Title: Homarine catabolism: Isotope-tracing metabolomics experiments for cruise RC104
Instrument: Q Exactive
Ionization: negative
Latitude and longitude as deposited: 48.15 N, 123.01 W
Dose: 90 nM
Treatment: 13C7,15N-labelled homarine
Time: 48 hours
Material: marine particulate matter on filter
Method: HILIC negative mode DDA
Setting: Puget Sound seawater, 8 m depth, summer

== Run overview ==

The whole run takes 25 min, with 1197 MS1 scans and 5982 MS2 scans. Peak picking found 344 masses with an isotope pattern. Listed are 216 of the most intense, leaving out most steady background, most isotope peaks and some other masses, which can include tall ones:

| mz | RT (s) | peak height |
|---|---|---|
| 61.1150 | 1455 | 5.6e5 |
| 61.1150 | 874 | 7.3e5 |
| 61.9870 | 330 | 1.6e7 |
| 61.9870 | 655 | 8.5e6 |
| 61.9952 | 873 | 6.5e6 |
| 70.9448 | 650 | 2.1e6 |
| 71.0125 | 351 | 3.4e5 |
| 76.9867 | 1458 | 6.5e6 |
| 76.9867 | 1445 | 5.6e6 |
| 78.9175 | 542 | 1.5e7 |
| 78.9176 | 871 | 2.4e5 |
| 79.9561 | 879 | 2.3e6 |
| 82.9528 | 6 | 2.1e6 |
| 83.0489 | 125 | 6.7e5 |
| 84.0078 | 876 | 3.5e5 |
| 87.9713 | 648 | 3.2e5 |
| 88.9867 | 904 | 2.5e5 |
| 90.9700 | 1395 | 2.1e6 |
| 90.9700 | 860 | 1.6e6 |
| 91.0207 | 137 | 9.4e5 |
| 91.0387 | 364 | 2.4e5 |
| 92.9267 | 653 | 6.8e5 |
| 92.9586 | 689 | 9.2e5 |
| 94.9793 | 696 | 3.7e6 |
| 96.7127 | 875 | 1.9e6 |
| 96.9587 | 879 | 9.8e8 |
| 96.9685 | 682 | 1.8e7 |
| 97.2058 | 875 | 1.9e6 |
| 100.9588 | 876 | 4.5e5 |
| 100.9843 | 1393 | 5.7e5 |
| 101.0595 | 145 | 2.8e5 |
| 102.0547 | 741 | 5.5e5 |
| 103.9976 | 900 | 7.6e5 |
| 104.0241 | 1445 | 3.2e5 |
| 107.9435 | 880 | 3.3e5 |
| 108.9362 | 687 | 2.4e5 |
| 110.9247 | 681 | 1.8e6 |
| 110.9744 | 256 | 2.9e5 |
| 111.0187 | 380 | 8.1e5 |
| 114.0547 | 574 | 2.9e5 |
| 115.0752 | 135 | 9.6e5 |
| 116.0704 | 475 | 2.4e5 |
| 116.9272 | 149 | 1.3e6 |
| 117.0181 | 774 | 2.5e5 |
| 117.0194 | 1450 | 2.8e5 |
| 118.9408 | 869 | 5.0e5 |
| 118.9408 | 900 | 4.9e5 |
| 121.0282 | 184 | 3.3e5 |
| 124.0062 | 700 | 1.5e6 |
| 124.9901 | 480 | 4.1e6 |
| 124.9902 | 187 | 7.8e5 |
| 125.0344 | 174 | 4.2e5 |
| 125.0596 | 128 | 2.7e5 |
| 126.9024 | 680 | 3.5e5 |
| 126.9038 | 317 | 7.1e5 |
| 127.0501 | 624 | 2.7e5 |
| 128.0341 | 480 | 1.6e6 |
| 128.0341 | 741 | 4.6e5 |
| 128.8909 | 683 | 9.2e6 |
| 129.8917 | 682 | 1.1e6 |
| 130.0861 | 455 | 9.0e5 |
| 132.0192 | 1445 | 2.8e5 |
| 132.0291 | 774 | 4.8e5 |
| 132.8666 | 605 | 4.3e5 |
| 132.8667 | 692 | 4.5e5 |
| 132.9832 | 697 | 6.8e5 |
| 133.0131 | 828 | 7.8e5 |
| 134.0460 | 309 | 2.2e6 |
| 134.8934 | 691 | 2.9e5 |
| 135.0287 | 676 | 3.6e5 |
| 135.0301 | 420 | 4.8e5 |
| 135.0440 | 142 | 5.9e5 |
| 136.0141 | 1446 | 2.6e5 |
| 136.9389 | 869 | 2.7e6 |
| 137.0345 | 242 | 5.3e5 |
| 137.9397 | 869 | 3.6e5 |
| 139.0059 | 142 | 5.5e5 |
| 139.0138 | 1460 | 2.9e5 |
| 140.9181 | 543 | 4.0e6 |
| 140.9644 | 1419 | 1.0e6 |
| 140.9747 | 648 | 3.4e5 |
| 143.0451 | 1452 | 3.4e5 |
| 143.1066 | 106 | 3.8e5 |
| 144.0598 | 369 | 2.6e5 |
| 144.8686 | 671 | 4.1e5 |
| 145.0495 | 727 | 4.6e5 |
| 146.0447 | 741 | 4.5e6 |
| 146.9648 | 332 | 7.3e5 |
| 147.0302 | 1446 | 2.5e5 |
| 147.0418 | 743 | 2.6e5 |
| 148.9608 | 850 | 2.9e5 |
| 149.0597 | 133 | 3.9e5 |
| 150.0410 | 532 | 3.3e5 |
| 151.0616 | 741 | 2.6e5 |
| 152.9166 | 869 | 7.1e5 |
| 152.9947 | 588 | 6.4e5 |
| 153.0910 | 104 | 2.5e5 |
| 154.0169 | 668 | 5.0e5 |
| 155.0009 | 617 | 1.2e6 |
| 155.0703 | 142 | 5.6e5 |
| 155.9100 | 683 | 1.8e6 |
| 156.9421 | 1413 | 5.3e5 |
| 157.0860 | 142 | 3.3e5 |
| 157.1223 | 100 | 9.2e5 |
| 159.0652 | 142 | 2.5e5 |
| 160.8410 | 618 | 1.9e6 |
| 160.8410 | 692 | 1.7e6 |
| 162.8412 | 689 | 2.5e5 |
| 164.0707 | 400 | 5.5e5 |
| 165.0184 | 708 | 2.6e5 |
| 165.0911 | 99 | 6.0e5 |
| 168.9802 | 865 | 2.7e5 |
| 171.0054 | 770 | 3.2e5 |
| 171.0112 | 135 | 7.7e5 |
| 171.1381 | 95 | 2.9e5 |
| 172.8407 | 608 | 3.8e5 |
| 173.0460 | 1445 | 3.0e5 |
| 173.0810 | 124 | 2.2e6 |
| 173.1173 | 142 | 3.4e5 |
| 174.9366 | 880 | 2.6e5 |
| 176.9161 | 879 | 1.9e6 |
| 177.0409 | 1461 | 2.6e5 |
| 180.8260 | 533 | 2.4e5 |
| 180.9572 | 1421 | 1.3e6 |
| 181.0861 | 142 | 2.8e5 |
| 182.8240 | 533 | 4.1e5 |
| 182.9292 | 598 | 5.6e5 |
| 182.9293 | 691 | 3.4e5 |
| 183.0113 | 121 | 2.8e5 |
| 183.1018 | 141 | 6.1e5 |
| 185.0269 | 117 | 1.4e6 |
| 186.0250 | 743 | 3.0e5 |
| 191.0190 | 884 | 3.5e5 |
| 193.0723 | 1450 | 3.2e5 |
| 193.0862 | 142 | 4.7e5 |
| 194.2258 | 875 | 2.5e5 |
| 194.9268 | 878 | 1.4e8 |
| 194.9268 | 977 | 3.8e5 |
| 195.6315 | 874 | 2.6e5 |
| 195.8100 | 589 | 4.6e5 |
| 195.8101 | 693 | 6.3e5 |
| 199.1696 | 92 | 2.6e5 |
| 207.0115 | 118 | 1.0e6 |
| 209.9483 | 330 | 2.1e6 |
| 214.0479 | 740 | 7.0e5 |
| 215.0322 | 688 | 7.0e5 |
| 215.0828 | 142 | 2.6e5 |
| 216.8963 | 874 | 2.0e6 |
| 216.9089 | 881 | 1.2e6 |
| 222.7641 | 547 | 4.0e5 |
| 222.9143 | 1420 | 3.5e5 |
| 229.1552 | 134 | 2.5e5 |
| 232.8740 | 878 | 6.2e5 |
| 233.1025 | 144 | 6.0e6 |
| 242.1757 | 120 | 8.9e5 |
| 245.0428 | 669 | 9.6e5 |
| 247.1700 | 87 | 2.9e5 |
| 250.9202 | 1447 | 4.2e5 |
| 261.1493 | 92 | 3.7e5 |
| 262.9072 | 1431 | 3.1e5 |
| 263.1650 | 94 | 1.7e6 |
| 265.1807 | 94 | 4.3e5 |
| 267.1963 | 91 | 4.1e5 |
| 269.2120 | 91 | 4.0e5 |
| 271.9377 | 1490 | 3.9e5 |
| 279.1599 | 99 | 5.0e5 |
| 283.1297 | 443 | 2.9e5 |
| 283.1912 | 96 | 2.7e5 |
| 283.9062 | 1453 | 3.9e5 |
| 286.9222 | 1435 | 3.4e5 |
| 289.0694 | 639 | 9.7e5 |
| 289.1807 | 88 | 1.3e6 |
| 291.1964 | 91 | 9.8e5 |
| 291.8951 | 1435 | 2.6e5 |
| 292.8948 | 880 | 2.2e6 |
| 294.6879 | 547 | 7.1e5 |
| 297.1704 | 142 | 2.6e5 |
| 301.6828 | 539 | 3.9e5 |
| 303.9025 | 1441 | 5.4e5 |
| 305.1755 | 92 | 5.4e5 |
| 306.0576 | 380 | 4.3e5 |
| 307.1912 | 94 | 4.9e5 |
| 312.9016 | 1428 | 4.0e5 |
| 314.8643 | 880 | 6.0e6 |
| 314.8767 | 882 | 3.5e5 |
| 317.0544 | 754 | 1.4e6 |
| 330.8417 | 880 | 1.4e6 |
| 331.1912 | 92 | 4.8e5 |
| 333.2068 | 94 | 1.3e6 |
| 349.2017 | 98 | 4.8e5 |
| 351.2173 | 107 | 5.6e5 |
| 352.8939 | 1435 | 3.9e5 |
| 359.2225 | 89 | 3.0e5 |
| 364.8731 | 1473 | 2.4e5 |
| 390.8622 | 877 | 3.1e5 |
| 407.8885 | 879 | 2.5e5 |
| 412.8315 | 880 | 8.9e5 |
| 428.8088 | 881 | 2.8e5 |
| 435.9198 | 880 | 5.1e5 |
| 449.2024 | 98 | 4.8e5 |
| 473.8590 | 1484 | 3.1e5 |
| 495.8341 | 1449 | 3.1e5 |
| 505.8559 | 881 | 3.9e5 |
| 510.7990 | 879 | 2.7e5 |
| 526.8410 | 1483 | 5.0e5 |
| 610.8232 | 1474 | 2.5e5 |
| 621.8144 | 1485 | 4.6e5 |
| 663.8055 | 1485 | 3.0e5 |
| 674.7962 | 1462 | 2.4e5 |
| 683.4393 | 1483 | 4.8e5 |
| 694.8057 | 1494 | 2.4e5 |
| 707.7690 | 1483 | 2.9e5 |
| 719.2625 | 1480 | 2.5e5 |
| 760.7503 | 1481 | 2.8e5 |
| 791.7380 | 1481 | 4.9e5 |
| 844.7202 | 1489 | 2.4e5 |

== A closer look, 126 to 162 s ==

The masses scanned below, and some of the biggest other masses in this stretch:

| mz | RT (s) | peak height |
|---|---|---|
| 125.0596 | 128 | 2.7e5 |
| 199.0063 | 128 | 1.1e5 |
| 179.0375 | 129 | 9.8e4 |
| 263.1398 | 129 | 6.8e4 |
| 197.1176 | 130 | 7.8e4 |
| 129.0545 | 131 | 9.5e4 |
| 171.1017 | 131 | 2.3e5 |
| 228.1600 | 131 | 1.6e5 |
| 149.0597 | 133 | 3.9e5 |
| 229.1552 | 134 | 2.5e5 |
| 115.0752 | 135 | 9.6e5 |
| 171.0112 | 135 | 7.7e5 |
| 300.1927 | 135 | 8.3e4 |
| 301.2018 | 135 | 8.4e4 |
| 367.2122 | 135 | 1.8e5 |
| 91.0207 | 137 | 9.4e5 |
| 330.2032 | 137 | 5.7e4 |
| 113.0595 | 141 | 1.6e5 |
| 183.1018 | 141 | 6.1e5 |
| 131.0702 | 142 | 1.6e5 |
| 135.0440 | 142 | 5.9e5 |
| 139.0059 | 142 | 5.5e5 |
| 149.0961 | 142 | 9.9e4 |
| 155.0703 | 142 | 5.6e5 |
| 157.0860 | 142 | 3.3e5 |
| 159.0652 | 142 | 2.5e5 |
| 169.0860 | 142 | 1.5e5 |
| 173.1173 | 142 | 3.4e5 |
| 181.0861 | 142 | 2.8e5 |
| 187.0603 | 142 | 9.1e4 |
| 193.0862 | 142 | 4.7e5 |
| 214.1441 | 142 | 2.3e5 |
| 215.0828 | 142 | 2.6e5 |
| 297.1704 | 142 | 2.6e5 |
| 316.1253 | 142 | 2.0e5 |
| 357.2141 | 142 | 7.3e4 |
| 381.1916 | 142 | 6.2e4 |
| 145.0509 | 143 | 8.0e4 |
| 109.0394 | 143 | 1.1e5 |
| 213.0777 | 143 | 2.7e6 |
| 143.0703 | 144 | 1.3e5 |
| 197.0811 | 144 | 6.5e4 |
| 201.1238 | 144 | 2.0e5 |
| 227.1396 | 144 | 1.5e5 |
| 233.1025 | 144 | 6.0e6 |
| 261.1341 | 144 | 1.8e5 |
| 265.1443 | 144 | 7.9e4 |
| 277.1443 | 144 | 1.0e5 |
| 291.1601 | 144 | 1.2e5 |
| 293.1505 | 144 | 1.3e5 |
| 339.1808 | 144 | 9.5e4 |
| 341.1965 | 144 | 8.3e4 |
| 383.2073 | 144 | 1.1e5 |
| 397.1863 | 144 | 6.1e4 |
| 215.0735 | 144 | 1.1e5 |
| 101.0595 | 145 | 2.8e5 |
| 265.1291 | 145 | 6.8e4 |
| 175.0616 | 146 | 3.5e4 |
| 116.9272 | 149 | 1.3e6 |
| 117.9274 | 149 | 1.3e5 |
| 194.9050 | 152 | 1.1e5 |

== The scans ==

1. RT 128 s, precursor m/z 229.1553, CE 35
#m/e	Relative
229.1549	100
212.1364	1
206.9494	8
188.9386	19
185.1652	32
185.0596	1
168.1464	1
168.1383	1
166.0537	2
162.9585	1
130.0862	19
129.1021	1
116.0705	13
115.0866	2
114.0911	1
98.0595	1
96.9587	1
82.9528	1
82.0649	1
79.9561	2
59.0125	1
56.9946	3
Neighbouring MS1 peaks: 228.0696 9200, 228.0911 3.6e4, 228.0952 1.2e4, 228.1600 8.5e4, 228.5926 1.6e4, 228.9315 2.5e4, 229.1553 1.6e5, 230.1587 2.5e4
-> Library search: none. No confident formula. Small ions: 130.0862 C6H12NO2-, 116.0705 C5H10NO2-, 115.0866 C5H11N2O-.

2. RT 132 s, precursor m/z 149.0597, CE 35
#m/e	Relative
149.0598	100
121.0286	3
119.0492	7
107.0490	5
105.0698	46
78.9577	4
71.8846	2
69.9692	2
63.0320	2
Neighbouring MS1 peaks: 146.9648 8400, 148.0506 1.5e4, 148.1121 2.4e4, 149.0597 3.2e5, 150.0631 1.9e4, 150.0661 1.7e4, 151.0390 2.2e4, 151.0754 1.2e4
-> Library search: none. No confident formula. Neutral losses: CH2O to 119.0492, C2H2O to 107.0490, CO2 to 105.0698. Small ions: 107.0490 C7H7O-, 105.0698 C8H9-.

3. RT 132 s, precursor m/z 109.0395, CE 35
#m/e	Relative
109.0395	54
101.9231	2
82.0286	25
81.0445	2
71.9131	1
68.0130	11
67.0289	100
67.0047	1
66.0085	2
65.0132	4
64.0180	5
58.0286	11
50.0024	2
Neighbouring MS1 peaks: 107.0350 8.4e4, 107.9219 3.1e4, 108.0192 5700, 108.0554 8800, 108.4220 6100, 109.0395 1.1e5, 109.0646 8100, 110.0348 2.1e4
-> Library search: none. No confident formula. Neutral losses: HCN to 82.0286, C2H2O to 67.0289. Small ions: 82.0286 C4H4NO-, 68.0130 C3H2NO-, 67.0289 C3H3N2-, 64.0180 C4H2N-.

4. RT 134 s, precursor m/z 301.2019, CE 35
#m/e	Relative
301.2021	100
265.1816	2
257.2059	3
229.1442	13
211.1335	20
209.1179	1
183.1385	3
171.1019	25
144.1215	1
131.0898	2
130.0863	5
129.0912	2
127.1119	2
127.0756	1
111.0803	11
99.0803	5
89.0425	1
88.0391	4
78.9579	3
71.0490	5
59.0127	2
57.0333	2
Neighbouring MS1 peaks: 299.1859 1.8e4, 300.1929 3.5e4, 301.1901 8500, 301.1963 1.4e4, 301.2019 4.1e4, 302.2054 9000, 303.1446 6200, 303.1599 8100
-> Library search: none. No confident formula. Small ions: 129.0912 C7H13O2-, 127.1119 C8H15O-, 127.0756 C7H11O2-, 111.0803 C7H11O-, 88.0391 C3H6NO2-, 59.0127 C2H3O2-, 57.0333 C3H5O-.

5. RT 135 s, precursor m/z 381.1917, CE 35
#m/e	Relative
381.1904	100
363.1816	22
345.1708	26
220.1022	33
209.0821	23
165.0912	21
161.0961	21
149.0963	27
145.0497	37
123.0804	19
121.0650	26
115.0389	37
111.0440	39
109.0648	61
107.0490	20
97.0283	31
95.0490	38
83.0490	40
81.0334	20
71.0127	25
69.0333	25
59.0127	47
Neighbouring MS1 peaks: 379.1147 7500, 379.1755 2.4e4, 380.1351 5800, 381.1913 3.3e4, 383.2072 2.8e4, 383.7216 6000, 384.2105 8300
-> C20H29O7-; most likely C20H30O7 as [M-H]-. No structure assigned. Estimated probability 0.97.
Peak formulas, by exact mass:
- 381.1904 precursor
- 165.0912 C10H13O2-
- 161.0961 C11H13O-
- 149.0963 C10H13O-
- 145.0497 C6H9O4-
- 123.0804 C8H11O-
- 121.0650 C8H9O-
- 115.0389 C5H7O3-
- 111.0440 C6H7O2-
- 109.0648 C7H9O-
- 107.0490 C7H7O-
- 97.0283 C5H5O2-
- 95.0490 C6H7O-
- 83.0490 C5H7O-
- 81.0334 C5H5O-
- 71.0127 C3H3O2-
- 69.0333 C4H5O-
- 59.0127 C2H3O2-

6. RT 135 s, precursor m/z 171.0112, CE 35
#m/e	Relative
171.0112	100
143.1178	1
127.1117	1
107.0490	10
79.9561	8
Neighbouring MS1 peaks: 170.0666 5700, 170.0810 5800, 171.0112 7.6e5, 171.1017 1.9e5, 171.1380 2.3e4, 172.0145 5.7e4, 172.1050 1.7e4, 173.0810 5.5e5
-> [M-H]- of C7H8O3S, probably p-Toluenesulfonic acid, Cc1ccc(S(=O)(=O)O)cc1. Estimated probability 0.87. Class: Benzene and substituted derivatives.
Peak formulas, by exact mass:
- 171.0112 precursor
- 107.0490 C7H7O- loss of O2S
Chance of each structure for C7H8O3S [M-H]-:
- p-Toluenesulfonic acid, Cc1ccc(S(=O)(=O)O)cc1 (0.87)
- 2-Methylbenzenesulfonic acid, Cc1ccccc1S(=O)(=O)O (0.05)
- something else (0.08)

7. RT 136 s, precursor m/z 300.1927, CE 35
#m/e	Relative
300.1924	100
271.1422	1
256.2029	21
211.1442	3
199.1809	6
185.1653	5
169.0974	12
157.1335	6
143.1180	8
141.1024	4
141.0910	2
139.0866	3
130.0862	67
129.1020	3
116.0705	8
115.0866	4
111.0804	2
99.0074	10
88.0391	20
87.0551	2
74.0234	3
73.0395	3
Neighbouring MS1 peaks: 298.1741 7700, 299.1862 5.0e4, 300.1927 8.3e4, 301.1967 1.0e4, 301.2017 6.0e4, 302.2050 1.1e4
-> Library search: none. No confident formula. Small ions: 157.1335 C8H17N2O-, 143.1180 C7H15N2O-, 141.1024 C7H13N2O-, 130.0862 C6H12NO2-, 116.0705 C5H10NO2-, 115.0866 C5H11N2O-, 99.0074 C4H3O3-, 88.0391 C3H6NO2-.

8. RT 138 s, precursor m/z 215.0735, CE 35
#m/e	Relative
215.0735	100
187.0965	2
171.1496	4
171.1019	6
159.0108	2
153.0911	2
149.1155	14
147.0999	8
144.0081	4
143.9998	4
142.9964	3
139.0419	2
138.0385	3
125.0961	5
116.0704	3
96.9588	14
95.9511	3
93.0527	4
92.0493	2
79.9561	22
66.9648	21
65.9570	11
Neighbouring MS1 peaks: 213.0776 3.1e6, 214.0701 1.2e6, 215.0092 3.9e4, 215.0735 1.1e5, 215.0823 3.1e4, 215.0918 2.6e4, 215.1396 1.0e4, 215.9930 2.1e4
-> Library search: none. No confident formula. Small ions: 153.0911 C9H13O2-, 125.0961 C8H13O-. The spectrum may be mixed.

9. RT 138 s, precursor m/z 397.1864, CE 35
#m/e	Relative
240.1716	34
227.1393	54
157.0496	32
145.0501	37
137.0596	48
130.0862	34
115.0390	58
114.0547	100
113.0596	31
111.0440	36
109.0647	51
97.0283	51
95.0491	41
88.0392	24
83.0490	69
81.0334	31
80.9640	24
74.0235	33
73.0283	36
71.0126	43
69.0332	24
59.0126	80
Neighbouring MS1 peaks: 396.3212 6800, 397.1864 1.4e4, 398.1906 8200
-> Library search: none. No confident formula. Small ions: 130.0862 C6H12NO2-, 115.0390 C5H7O3-, 114.0547 C5H8NO2-, 113.0596 C6H9O2-, 111.0440 C6H7O2-, 109.0647 C7H9O-, 95.0491 C6H7O-, 88.0392 C3H6NO2-, 74.0235 C2H4NO2-, 73.0283 C3H5O2-, 71.0126 C3H3O2-, 59.0126 C2H3O2-. Often a marker: 74.0235 (glycinate); isomers are possible.

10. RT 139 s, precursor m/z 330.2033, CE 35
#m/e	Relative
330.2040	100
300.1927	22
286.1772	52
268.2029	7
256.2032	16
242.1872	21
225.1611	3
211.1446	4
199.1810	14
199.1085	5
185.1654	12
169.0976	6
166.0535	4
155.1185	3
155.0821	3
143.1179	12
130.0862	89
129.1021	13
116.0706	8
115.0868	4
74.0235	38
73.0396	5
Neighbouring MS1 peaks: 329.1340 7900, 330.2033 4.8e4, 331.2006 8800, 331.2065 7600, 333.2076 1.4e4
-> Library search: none. No confident formula. Small ions: 143.1179 C7H15N2O-, 130.0862 C6H12NO2-, 129.1021 C6H13N2O-, 116.0706 C5H10NO2-, 74.0235 C2H4NO2-, 73.0396 C2H5N2O-. Often a marker: 74.0235 (glycinate); isomers are possible.

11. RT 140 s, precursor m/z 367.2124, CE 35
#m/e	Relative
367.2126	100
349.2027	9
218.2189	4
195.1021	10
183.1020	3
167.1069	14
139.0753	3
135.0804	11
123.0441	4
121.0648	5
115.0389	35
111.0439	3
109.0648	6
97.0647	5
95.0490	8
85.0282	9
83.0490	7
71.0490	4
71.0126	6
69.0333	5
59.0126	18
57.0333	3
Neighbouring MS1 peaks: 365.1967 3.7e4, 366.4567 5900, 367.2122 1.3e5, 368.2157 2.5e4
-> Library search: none. No confident formula. Small ions: 135.0804 C9H11O-, 123.0441 C7H7O2-, 121.0648 C8H9O-, 115.0389 C5H7O3-, 111.0439 C6H7O2-, 109.0648 C7H9O-, 85.0282 C4H5O2-, 71.0126 C3H3O2-, 59.0126 C2H3O2-, 57.0333 C3H5O-.

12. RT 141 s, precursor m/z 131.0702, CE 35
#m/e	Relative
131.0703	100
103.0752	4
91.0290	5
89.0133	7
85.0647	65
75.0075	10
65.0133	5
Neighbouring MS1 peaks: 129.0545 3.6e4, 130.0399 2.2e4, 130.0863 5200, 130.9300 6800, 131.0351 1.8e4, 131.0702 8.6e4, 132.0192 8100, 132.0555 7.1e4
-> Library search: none. No confident formula. Neutral losses: CH2O2 to 85.0647, C4H8 to 75.0075. Small ions: 75.0075 C2H3O3-.

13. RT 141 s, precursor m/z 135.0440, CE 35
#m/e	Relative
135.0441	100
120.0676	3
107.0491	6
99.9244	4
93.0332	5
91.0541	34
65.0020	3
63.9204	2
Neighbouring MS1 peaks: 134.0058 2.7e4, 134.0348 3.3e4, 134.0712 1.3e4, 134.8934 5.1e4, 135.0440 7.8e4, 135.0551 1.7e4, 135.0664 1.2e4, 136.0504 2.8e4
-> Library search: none. No confident formula. Neutral losses: CO2 to 91.0541. Small ions: 107.0491 C7H7O-, 91.0541 C7H7-. The spectrum may be mixed.

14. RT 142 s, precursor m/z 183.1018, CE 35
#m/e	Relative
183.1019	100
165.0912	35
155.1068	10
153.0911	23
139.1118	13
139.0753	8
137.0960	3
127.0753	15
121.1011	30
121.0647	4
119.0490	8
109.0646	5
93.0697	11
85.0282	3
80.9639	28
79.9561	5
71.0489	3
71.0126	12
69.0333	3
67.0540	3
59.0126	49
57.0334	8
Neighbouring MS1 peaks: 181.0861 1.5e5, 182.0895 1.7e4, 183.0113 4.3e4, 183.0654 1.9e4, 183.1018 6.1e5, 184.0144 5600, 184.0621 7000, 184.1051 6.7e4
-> Best ion formula, uncertain: C10H15O3-. Estimated probability 0.63.
Peak formulas, by exact mass:
- 183.1019 precursor
- 165.0912 C10H13O2- loss of H2O
- 155.1068 C9H15O2- loss of CO
- 153.0911 C9H13O2- loss of CH2O
- 139.1118 C9H15O- loss of CO2
- 139.0753 C8H11O2- loss of C2H4O
- 137.0960 C9H13O- loss of CH2O2
- 127.0753 C7H11O2- loss of C3H4O
- 121.1011 C9H13- loss of CH2O3
- 121.0647 C8H9O- loss of C2H6O2
- 119.0490 C8H7O-
- 109.0646 C7H9O- loss of C3H6O2
- 93.0697 C7H9- loss of C3H6O3
- 85.0282 C4H5O2- loss of C6H10O
- 71.0489 C4H7O- loss of C6H8O2
- 71.0126 C3H3O2- loss of C7H12O
- 69.0333 C4H5O- loss of C6H10O2
- 67.0540 C5H7- loss of C5H8O3
- 59.0126 C2H3O2- loss of C8H12O
- 57.0334 C3H5O- loss of C7H10O2

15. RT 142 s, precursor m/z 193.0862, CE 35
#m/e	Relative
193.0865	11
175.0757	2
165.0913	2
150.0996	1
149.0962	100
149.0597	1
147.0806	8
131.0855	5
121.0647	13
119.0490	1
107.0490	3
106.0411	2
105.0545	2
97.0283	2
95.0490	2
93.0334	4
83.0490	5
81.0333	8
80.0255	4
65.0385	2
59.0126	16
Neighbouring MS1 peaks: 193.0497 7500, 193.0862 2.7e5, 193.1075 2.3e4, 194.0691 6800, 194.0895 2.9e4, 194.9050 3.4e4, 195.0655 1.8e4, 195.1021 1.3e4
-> Best ion formula, uncertain: C11H13O3-. Estimated probability 0.68.
Peak formulas, by exact mass:
- 193.0865 precursor
- 149.0962 C10H13O- loss of CO2
- 147.0806 C10H11O- loss of CH2O2
- 131.0855 C10H11- loss of CH2O3
- 121.0647 C8H9O- loss of C3H4O2
- 93.0334 C6H5O- loss of C5H8O2
- 83.0490 C5H7O- loss of C6H6O2
- 81.0333 C5H5O- loss of C6H8O2
- 59.0126 C2H3O2- loss of C9H10O

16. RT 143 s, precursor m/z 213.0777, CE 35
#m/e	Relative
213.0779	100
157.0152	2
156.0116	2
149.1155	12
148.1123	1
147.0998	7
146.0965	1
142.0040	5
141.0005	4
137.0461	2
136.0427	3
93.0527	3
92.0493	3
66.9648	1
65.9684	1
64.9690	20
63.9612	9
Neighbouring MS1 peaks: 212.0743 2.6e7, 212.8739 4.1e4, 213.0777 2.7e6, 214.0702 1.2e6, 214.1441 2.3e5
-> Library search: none. No confident formula. Small ions: 148.1123 C10H14N-, 92.0493 C6H6N-.

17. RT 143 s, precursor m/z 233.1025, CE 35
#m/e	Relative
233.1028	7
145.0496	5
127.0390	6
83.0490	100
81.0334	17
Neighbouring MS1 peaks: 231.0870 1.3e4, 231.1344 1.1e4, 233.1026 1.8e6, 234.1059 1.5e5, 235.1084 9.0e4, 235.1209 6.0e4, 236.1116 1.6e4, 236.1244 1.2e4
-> Best ion formula, uncertain: C10H17O6-. Estimated probability 0.72. Class: Hydroxy acids and derivatives.
Peak formulas, by exact mass:
- 233.1028 precursor
- 145.0496 C6H9O4- loss of C4H8O2
- 127.0390 C6H7O3- loss of C4H10O3
- 83.0490 C5H7O- loss of C5H10O5
- 81.0334 C5H5O- loss of C5H12O5
Chance of each structure for C10H18O6 [M-H]-:
- 6-[2-(2-hydroxyethoxy)ethoxy]-6-oxohexanoic acid, O=C(O)CCCCC(=O)OCCOCCO (0.16)
- 6-(2,4-dihydroxybutoxy)-6-oxohexanoic acid, O=C(O)CCCCC(=O)OCC(O)CCO (0.03)
- something else (0.81)

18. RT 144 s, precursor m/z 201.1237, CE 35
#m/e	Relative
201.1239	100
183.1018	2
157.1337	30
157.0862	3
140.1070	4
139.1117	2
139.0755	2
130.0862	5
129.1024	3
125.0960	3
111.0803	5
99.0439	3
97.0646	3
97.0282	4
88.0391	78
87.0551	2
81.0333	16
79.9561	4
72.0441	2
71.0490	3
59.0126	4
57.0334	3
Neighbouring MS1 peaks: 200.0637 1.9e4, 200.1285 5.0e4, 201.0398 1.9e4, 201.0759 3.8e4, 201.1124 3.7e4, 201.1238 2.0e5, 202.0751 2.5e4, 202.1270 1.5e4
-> C9H17N2O3-; most likely C9H18N2O3 as [M-H]-. No structure assigned. Estimated probability 0.94. Class: Carboxylic acids and derivatives.
Peak formulas, by exact mass:
- 201.1239 precursor
- 157.1337 C8H17N2O- loss of CO2
- 157.0862 C8H13O3- loss of CH4N2
- 140.1070 C8H14NO- loss of CH3NO2
- 130.0862 C6H12NO2- loss of C3H5NO
- 129.1024 C6H13N2O- loss of C3H4O2
- 125.0960 C8H13O- loss of CH4N2O2
- 111.0803 C7H11O- loss of C2H6N2O2
- 97.0646 C6H9O- loss of C3H8N2O2
- 97.0282 C5H5O2- loss of C4H12N2O
- 88.0391 C3H6NO2- loss of C6H11NO
- 81.0333 C5H5O- loss of C4H12N2O2
- 59.0126 C2H3O2- loss of C7H14N2O

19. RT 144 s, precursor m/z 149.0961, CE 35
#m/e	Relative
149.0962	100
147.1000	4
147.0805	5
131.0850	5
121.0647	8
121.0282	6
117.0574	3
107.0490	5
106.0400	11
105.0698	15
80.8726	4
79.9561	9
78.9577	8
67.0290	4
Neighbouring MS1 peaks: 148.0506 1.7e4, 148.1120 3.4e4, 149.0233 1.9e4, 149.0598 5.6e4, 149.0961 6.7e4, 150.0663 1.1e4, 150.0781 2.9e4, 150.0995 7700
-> Elutes with scan 5, which has this ion among its fragments, so it may be a piece broken off in the ion source. From this scan alone: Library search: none. No confident formula. Neutral losses: H2O to 131.0850, C2H4 to 121.0647, C3H6 to 107.0490. Small ions: 131.0850 C10H11-, 121.0647 C8H9O-, 107.0490 C7H7O-, 106.0400 C5H4N3-, 105.0698 C8H9-. The spectrum may be mixed.

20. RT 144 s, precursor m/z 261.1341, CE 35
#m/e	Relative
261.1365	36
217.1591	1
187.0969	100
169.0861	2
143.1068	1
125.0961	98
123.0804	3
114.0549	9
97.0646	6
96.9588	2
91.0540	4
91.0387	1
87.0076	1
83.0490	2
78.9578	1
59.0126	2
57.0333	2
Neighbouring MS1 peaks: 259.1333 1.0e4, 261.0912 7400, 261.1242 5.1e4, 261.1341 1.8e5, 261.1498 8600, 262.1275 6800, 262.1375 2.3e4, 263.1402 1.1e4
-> Ion formula C12H21O6-; adduct and structure open.

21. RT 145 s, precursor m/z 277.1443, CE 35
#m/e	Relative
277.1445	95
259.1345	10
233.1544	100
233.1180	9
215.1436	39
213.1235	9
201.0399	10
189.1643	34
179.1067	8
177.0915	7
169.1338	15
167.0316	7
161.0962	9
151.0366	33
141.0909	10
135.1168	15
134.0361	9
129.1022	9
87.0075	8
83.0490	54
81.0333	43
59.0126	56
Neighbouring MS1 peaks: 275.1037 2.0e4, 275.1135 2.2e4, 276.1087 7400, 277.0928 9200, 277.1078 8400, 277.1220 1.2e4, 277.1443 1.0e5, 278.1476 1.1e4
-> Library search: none. No confident formula. Small ions: 141.0909 C8H13O2-, 135.1168 C10H15-, 129.1022 C6H13N2O-, 87.0075 C3H3O3-, 59.0126 C2H3O2-.

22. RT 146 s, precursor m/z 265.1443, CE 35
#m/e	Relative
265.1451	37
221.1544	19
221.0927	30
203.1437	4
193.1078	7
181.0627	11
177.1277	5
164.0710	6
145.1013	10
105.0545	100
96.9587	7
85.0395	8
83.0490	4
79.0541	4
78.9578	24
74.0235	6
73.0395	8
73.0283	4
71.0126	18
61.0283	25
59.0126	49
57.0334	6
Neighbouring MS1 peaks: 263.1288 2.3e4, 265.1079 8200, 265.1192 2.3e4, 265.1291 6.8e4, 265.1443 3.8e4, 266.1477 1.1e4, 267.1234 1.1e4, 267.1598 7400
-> Ion formula C15H21O4-; adduct and structure open. Estimated probability 0.96.
Peak formulas, by exact mass:
- 265.1451 precursor
- 177.1277 C12H17O- loss of C3H4O3
- 145.1013 C11H13- loss of C4H8O4
- 105.0545 C4H9O3- loss of C11H12O
- 83.0490 C5H7O- loss of C10H14O3
- 73.0283 C3H5O2- loss of C12H16O2
- 71.0126 C3H3O2- loss of C12H18O2
- 61.0283 C2H5O2-
- 59.0126 C2H3O2-
- 57.0334 C3H5O-

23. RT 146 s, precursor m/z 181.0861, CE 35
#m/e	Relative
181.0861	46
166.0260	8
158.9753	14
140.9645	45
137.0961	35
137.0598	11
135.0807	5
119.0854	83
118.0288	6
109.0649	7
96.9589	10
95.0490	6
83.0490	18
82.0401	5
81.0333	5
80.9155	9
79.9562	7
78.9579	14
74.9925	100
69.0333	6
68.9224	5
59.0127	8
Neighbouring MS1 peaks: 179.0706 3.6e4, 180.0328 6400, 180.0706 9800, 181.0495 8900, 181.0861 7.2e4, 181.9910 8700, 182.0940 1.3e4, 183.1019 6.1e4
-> Best ion formula, uncertain: C10H13O3-. Possibly formed in the source.

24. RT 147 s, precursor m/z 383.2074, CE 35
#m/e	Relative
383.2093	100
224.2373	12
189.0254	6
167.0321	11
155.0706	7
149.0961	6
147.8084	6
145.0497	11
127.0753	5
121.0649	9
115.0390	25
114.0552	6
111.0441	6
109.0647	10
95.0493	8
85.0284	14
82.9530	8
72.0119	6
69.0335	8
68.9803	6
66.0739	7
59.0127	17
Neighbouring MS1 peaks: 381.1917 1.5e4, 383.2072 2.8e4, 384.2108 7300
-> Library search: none. No confident formula. Small ions: 155.0706 C8H11O3-, 149.0961 C10H13O-, 127.0753 C7H11O2-, 121.0649 C8H9O-, 115.0390 C5H7O3-, 114.0552 C5H8NO2-, 111.0441 C6H7O2-, 109.0647 C7H9O-, 95.0493 C6H7O-, 85.0284 C4H5O2-, 59.0127 C2H3O2-.

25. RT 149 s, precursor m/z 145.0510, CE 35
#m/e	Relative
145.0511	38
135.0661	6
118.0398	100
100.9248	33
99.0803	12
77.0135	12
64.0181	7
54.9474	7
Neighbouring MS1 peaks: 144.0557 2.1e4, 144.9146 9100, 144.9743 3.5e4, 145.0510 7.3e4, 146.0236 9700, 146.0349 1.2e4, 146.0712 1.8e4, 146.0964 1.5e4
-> Best ion formula, uncertain: C7H5N4-. Estimated probability 0.81.
Peak formulas, by exact mass:
- 145.0511 precursor
- 118.0398 C6H4N3- loss of HCN
- 77.0135 C4HN2- loss of C3H4N2
- 64.0181 C4H2N- loss of C3H3N3

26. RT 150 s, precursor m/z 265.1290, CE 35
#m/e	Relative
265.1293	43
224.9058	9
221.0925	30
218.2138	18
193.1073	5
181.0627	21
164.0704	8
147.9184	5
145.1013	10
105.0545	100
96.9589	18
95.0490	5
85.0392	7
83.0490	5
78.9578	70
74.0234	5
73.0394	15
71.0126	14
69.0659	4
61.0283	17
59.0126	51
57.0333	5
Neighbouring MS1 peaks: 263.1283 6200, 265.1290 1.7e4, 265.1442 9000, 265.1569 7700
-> C11H21O7-; most likely C11H22O7 as [M-H]-. No structure assigned.

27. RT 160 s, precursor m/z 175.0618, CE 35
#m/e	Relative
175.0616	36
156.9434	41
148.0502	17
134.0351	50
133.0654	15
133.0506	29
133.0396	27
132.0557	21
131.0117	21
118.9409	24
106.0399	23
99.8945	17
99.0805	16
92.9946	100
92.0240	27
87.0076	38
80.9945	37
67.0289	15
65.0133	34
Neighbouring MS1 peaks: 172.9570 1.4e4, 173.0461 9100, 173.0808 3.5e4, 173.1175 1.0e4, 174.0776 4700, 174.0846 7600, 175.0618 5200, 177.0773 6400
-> Best ion formula, uncertain: C8H7N4O-. A better scan would help confirm this.

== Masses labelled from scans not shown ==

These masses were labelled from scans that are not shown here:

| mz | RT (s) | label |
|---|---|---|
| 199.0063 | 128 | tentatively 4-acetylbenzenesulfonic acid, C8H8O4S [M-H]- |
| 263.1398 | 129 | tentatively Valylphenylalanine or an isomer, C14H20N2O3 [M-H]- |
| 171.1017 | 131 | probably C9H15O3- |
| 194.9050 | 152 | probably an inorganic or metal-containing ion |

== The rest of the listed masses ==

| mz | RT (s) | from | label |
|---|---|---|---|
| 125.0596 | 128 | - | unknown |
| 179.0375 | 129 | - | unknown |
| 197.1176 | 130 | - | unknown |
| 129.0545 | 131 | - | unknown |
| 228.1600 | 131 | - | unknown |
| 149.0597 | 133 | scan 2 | unknown |
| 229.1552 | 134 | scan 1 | unknown |
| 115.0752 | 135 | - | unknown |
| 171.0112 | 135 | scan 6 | likely p-Toluenesulfonic acid, C7H8O3S [M-H]-, usually a lab contaminant |
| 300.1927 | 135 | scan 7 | unknown |
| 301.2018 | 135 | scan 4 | unknown |
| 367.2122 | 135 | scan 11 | unknown |
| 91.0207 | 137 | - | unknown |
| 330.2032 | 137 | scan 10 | unknown |
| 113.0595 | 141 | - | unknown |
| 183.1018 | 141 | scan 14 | tentatively C10H15O3- |
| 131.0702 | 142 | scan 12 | unknown |
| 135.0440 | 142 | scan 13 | unknown |
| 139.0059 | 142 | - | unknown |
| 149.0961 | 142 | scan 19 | unknown |
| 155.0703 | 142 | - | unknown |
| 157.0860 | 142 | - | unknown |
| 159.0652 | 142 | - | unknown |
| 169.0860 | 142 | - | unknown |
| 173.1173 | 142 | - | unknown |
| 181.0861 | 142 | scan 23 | tentatively C10H13O3- |
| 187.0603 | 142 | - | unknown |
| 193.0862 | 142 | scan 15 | tentatively C11H13O3- |
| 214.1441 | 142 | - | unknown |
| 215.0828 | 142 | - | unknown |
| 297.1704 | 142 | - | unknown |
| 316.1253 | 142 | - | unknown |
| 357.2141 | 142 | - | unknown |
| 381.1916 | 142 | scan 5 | probably C20H30O7 [M-H]- |
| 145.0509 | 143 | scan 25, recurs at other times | tentatively C7H5N4- (perhaps background, or a peak's tail) |
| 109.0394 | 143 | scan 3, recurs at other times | unknown (perhaps background, or a peak's tail) |
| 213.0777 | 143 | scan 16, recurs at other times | unknown (perhaps background, or a peak's tail) |
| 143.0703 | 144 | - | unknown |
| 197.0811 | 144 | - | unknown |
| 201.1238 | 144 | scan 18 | probably C9H18N2O3 [M-H]- |
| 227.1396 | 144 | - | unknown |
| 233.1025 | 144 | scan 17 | tentatively C10H17O6- |
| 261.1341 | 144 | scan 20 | probably C12H21O6- |
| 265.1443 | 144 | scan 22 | C15H21O4- |
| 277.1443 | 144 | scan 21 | unknown |
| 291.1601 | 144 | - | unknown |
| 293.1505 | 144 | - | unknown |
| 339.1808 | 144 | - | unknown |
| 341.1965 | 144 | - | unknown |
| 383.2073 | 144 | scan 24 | unknown |
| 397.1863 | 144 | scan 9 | unknown |
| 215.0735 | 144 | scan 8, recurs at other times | unknown (perhaps background, or a peak's tail) |
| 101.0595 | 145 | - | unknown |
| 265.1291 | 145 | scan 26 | probably C11H22O7 [M-H]- |
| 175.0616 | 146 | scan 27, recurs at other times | tentatively C8H7N4O- (perhaps background, or a peak's tail) |
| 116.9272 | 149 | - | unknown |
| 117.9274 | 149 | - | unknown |